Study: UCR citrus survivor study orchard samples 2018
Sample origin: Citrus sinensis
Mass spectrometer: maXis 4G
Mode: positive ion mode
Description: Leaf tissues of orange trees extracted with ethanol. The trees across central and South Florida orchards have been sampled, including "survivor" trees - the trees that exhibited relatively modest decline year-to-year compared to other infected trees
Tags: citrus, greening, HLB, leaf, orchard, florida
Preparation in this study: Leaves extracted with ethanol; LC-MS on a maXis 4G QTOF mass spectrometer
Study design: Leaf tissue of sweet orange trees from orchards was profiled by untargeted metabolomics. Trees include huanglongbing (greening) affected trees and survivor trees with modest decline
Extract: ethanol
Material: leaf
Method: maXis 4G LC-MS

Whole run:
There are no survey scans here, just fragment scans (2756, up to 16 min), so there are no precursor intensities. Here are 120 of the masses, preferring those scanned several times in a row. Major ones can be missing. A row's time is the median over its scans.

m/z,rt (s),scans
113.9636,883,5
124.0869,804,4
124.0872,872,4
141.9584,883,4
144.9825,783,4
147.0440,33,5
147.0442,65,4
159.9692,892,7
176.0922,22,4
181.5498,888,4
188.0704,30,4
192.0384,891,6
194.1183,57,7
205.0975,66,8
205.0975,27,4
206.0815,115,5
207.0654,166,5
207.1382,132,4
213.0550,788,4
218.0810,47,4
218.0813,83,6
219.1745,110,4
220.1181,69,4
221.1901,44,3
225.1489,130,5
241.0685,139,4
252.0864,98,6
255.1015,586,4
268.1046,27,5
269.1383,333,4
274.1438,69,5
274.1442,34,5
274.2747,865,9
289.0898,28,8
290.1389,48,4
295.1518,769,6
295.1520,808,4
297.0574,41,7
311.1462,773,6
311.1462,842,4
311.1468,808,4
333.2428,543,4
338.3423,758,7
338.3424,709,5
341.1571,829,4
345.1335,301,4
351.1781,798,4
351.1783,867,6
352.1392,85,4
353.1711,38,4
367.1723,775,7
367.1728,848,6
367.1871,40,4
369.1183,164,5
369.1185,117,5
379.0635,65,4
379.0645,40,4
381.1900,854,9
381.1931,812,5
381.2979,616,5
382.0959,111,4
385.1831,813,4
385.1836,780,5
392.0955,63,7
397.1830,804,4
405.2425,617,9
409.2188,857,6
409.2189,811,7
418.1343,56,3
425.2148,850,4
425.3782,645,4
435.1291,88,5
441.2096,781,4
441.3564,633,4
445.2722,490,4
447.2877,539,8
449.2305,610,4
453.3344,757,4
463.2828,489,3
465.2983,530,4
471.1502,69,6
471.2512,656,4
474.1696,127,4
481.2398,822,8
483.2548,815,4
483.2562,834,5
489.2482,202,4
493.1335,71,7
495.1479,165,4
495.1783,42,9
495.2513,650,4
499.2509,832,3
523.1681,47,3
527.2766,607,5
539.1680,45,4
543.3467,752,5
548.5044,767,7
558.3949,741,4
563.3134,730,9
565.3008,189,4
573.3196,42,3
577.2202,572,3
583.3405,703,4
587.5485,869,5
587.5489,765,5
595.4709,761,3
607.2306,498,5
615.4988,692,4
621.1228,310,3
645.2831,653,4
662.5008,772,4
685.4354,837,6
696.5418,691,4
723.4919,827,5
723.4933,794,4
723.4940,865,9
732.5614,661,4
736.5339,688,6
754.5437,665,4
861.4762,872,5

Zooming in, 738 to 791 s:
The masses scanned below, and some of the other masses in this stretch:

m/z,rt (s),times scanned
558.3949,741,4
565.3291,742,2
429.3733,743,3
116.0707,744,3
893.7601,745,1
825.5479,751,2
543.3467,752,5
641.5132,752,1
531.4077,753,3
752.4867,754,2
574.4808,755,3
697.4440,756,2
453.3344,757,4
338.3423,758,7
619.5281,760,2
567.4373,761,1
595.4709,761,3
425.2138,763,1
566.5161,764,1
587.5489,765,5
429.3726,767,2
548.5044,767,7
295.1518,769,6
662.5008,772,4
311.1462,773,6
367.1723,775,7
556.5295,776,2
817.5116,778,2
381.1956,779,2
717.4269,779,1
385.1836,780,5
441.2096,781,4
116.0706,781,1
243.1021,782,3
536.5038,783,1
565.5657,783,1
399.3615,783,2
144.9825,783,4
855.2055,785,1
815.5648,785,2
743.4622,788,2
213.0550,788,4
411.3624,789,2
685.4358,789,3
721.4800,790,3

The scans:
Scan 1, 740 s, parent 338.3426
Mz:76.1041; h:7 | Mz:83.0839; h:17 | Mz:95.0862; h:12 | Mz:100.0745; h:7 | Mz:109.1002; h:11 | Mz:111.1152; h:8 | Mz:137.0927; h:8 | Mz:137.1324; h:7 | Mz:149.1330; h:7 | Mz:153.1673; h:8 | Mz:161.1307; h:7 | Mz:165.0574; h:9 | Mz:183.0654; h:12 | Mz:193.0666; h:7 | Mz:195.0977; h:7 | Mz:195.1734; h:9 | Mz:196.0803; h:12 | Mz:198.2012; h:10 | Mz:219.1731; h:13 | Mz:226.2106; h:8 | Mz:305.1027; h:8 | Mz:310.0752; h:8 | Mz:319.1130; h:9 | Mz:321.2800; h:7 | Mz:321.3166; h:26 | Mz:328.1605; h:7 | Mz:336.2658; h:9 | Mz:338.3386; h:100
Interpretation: Neutral losses: NH3 to 321.3166. Small ions: 137.1324 C10H17+, 95.0862 C7H11+.

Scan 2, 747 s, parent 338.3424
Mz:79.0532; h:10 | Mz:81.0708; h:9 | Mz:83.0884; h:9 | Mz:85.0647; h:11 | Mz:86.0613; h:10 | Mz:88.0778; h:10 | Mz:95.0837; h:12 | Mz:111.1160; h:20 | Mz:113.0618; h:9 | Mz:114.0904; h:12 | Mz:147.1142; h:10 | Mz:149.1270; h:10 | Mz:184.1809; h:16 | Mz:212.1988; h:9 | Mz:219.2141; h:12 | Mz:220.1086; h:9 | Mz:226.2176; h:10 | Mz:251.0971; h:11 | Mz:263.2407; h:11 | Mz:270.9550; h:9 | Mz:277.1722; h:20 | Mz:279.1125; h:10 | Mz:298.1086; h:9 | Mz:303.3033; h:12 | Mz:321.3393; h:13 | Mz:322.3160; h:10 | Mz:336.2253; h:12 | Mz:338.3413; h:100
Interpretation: Ion formula C22H44NO+; adduct and structure open. This scan alone may not settle the call.

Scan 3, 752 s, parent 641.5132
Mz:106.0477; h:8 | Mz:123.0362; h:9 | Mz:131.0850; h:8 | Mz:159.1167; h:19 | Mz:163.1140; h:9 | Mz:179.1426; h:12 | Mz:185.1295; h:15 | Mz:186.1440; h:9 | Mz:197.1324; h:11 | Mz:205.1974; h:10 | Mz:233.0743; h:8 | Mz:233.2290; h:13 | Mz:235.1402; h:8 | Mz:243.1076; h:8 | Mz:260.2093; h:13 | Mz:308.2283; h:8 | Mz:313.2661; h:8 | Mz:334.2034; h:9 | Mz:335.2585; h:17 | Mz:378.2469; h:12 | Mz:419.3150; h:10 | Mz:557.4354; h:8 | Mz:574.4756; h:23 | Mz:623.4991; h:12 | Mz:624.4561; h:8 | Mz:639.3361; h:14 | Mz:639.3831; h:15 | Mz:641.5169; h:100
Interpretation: Ion formula probably C41H69O5+.

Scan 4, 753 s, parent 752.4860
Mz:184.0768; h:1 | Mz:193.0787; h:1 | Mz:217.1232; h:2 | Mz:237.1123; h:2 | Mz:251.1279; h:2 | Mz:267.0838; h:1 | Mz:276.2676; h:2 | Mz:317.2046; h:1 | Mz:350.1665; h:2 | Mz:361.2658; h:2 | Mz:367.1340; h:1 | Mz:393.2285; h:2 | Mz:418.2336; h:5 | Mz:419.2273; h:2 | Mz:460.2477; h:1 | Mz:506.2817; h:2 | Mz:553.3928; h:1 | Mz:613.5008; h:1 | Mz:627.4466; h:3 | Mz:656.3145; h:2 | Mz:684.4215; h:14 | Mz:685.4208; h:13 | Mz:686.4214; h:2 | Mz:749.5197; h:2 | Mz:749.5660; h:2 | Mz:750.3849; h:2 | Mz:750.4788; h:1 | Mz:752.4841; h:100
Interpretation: Tentative formulas, best first: C41H71NO9P+ 0.27. Neutral losses: C5H8 to 684.4215.

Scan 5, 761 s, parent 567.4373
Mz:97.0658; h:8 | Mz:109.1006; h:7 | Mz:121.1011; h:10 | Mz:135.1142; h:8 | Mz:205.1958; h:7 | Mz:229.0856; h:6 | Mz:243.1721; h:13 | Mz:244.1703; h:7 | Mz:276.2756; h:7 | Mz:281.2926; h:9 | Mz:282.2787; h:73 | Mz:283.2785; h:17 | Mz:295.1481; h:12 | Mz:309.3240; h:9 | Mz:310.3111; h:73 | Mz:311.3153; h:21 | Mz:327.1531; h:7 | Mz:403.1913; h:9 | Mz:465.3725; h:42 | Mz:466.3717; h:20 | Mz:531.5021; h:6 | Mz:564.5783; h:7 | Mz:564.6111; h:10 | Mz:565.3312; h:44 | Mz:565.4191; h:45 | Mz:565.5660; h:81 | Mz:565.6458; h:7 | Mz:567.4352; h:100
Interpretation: Ion formula probably C35H60NaO4+. This scan alone may not settle the call. Much of the strong signal is not assigned to this ion.

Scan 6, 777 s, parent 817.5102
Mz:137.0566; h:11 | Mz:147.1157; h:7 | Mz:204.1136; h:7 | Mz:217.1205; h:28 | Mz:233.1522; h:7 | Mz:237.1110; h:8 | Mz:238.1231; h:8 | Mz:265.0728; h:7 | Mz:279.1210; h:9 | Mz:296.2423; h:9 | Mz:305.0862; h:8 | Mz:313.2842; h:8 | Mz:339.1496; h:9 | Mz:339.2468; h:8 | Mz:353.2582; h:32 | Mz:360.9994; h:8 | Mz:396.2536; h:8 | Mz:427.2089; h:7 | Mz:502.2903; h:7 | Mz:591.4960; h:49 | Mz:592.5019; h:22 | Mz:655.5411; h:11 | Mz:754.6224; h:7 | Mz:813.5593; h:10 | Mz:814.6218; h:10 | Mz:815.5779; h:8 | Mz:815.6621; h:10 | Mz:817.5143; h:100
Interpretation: Ion formula probably C46H73O12+. This ion alone may not settle the call.

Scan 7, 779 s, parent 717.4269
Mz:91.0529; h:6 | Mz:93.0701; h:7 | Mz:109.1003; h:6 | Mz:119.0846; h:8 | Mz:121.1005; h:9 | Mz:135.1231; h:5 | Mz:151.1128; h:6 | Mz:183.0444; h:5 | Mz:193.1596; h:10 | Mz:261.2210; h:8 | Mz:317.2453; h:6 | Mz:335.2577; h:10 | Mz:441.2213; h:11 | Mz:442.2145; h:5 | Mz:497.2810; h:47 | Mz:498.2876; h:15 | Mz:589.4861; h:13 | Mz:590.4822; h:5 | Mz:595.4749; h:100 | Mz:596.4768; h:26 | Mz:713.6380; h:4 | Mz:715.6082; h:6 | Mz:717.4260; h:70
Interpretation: Small ions: 121.1005 C9H13+, 93.0701 C7H9+.

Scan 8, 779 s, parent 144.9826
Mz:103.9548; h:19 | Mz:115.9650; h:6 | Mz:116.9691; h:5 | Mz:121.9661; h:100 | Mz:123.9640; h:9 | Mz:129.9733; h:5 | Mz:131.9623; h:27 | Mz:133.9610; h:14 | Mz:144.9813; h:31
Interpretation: Likely iron adduct ion: FeC3H7NO2+.

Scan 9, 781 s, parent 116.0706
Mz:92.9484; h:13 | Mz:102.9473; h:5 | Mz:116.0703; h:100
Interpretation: Ion formula probably C5H10NO2+.

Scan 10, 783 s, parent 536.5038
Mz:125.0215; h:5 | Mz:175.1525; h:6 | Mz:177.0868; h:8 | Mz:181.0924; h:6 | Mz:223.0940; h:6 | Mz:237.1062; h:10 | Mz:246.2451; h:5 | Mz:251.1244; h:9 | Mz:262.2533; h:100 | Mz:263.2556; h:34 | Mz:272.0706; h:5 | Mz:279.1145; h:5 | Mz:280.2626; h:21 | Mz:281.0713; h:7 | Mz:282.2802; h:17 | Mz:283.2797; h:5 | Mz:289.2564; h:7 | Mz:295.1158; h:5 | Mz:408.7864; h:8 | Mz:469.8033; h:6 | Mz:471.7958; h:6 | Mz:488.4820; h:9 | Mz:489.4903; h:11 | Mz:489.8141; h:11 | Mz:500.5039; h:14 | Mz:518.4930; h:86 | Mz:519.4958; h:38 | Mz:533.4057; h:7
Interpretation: Likely formula C34H65NO3 ([M+H]+, ion C34H66NO3+). Class: Sphingolipids.
Assigned peaks: m/z 518.4930 C34H64NO2+ (loss of H2O); m/z 488.4820 C33H62NO+ (loss of CH4O2); m/z 282.2802 C18H36NO+; m/z 280.2626 C18H34NO+; m/z 262.2533 C18H32N+

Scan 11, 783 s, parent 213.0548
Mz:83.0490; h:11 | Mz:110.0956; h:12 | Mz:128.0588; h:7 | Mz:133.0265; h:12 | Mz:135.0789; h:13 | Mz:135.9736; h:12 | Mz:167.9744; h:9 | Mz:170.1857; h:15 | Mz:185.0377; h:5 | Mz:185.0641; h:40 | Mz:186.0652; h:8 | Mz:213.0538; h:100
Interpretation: Ion formula probably C13H9O3+. This scan alone may not settle the call.

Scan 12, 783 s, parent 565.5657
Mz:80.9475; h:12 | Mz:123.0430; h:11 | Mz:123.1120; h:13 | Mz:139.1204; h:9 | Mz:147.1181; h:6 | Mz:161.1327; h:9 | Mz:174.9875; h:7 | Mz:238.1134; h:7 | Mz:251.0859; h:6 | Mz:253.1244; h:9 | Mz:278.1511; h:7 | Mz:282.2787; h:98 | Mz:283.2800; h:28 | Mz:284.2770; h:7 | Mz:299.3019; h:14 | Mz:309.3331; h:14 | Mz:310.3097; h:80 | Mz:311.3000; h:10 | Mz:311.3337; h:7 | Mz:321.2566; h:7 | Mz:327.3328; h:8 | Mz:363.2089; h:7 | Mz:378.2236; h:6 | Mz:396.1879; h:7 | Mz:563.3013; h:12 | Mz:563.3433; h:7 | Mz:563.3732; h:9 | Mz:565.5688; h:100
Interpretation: Ion formula probably C36H73N2O2+.
Assigned peaks: m/z 565.5688 C36H73N2O2+ precursor; m/z 310.3097 C20H40NO+; m/z 282.2787 C18H36NO+; m/z 161.1327 C12H17+
Candidates for C36H72N2O2 [M+H]+, with the chance of each: N-[2-(hexadecanoylamino)ethyl]octadecanamide, CCCCCCCCCCCCCCCCCC(=O)NCCNC(=O)CCCCCCCCCCCCCCC 20%; N-[4-(hexadecanoylamino)butyl]hexadecanamide, CCCCCCCCCCCCCCCC(=O)NCCCCNC(=O)CCCCCCCCCCCCCCC 6%; none of these 74%

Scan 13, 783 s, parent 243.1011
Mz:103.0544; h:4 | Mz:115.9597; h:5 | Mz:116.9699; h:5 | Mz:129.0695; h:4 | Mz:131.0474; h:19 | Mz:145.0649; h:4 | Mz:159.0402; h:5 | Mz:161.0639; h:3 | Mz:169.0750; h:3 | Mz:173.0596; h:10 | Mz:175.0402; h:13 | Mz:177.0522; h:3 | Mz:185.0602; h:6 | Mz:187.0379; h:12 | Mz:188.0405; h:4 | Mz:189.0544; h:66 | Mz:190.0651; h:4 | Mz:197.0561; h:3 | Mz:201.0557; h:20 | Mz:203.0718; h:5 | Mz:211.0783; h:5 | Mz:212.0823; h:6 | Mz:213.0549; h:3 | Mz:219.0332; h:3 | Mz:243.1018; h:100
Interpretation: Ion formula C15H15O3+; adduct and structure open. This scan alone may not settle the call.
Assigned peaks: m/z 243.1018 C15H15O3+ precursor; m/z 213.0549 C13H9O3+ (loss of C2H6); m/z 201.0557 C12H9O3+ (loss of C3H6); m/z 189.0544 C11H9O3+ (loss of C4H6); m/z 185.0602 C12H9O2+ (loss of C3H6O); m/z 173.0596 C11H9O2+ (loss of C4H6O); m/z 145.0649 C10H9O+ (loss of C5H6O2); m/z 129.0695 C10H9+ (loss of C5H6O3); m/z 103.0544 C8H7+ (loss of C7H8O3)
Candidates, with the chance of each: Auraptenol, C=C(C)C(O)Cc1c(OC)ccc2ccc(=O)oc12 as [M+H-H2O]+ 4%; Micromarin F, COc1ccc2ccc(=O)oc2c1CC=C(C)CO as [M+H-H2O]+ 4%; Meranzin, COc1ccc2ccc(=O)oc2c1CC(O)C(C)(C)O as [M+H-2H2O]+ 3%; none of these 89%

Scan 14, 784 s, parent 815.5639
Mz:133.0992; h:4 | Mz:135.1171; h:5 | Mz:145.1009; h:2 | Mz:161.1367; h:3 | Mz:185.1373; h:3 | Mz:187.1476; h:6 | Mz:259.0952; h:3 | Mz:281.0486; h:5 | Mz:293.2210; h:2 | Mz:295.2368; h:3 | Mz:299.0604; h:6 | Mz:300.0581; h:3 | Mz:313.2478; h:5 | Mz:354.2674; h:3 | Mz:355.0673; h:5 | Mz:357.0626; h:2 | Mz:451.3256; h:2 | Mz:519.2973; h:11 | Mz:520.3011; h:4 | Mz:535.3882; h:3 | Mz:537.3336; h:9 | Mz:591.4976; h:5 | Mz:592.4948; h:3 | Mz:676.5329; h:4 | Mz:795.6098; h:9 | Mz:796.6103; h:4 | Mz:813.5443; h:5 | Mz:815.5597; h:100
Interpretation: Small ions: 145.1009 C11H13+, 135.1171 C10H15+.

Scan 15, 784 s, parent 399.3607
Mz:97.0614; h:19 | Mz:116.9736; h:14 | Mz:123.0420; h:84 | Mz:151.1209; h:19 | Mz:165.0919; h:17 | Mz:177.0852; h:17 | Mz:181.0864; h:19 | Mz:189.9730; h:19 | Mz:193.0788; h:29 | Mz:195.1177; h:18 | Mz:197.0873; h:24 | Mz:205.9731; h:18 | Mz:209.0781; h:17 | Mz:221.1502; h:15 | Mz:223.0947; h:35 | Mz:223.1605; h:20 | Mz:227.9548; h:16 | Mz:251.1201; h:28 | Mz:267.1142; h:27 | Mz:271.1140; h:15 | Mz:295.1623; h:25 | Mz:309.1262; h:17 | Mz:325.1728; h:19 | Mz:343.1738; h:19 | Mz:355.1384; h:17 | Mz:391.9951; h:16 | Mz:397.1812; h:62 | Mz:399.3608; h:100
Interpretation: Ion formula C28H47O+; adduct and structure open. This scan alone may not settle the call. Much of the strong signal is not assigned to this ion.

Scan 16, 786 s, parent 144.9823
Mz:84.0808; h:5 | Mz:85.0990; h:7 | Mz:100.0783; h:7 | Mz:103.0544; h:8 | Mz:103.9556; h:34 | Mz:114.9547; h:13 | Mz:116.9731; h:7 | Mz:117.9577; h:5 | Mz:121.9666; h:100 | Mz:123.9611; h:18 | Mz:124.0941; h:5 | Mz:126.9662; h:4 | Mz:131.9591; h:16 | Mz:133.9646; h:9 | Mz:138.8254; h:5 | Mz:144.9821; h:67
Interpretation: Reads as inorganic or metal-containing ion.

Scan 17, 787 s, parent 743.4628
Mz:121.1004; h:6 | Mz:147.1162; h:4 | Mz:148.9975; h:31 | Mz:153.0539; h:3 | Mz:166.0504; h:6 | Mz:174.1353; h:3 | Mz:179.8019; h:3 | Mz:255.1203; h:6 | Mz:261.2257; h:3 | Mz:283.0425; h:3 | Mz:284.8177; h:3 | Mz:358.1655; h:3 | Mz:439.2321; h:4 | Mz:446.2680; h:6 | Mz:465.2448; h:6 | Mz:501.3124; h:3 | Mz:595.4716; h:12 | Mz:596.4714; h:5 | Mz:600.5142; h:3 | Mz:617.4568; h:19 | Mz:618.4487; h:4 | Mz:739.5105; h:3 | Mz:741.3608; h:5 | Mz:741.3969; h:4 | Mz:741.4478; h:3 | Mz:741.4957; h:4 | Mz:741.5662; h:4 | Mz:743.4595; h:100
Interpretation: Ion formula probably C41H69NaO8P+.
Assigned peaks: m/z 743.4595 C41H69NaO8P+ precursor; m/z 600.5142 C39H68O4+•; m/z 358.1655 C19H28NaO3P+•; m/z 255.1203 C11H20NaO5+; m/z 153.0539 C8H9O3+; m/z 148.9975 C2H7NaO4P+; m/z 147.1162 C11H15+; m/z 121.1004 C9H13+
Candidates for C41H69O8P [M+Na]+, with the chance of each: CCC=CCC=CCC=CCC=CCCCCC(=O)OC(COC(=O)CCCCCCCC=CCC=CCCCCC)COP(=O)(O)OCC 6%; CCC=CCC=CCC=CCC=CCCCCCCC(=O)OC(COC(=O)CCCCCCCC=CCC=CCCC)COP(=O)(O)OCC 6%; CCC=CCC=CCC=CCCCCCCCCCC(=O)OC(COC(=O)CCCCCC=CCC=CCC=CCC)COP(=O)(O)OCC 5%; CCC=CCC=CCC=CCCCCCCCC(=O)OCC(COP(=O)(O)OCC)OC(=O)CCCCCCCC=CCC=CCC=CCC 5%; CCC=CCC=CCC=CCC=CCC=CCCCCCC(=O)OC(COC(=O)CCCCCCCC=CCCCC)COP(=O)(O)OCC 5%; none of these 73%

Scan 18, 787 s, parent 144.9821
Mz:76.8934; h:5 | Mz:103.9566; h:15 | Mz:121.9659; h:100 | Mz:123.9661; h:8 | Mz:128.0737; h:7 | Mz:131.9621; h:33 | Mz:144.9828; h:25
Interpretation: Reads as inorganic or metal-containing ion.

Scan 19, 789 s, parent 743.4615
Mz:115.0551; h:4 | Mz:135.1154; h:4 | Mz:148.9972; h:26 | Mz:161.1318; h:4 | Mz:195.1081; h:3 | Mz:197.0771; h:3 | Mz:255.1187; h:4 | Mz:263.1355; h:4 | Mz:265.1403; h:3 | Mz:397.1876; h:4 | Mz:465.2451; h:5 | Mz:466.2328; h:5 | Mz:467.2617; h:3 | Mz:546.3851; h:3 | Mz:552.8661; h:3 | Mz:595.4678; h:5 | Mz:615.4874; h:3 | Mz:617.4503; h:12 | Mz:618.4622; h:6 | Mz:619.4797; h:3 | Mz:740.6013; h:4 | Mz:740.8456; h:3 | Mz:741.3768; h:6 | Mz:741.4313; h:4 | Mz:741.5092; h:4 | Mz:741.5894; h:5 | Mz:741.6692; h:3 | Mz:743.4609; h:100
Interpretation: Ion formula probably C41H69NaO8P+. This scan alone may not settle the call.

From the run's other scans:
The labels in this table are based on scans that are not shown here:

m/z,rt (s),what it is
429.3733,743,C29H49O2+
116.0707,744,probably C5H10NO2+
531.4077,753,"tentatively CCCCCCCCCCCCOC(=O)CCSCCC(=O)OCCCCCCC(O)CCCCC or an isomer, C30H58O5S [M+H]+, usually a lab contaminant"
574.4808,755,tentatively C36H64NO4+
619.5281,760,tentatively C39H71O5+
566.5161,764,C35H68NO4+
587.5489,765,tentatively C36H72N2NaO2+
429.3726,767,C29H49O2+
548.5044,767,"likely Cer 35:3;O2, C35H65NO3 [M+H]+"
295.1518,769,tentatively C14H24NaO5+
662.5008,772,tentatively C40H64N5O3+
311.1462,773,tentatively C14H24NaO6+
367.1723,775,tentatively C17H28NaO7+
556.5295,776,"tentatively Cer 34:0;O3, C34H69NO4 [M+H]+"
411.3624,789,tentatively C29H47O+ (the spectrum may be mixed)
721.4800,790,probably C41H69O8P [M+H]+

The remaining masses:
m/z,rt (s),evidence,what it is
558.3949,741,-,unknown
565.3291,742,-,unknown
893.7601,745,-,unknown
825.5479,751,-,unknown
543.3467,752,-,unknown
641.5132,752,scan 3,tentatively C41H69O5+
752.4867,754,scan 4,unknown
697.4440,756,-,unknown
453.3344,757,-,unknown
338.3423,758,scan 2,probably C22H44NO+
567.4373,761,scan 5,tentatively C35H60NaO4+ (the spectrum may be mixed)
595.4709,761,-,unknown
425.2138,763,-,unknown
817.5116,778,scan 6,tentatively C46H73O12+
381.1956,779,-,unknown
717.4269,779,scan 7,unknown
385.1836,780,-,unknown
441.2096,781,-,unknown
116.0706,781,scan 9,tentatively C5H10NO2+
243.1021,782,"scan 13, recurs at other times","probably C15H15O3+ (perhaps background, or a peak's tail)"
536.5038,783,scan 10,probably C34H65NO3 [M+H]+
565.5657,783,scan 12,tentatively C36H73N2O2+
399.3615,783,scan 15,probably C28H47O+ (the spectrum may be mixed)
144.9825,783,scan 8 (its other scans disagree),probably an iron adduct ion
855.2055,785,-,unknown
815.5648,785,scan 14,unknown
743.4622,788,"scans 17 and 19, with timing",probably [M+Na]+ of the molecule that gives 721.4800 (C41H69O8P)
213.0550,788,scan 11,tentatively C13H9O3+
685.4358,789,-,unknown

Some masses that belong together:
- At 790 s, 2 masses probably come from one molecule, C41H69O8P: 721.4800 [M+H]+ and 743.4622 [M+Na]+.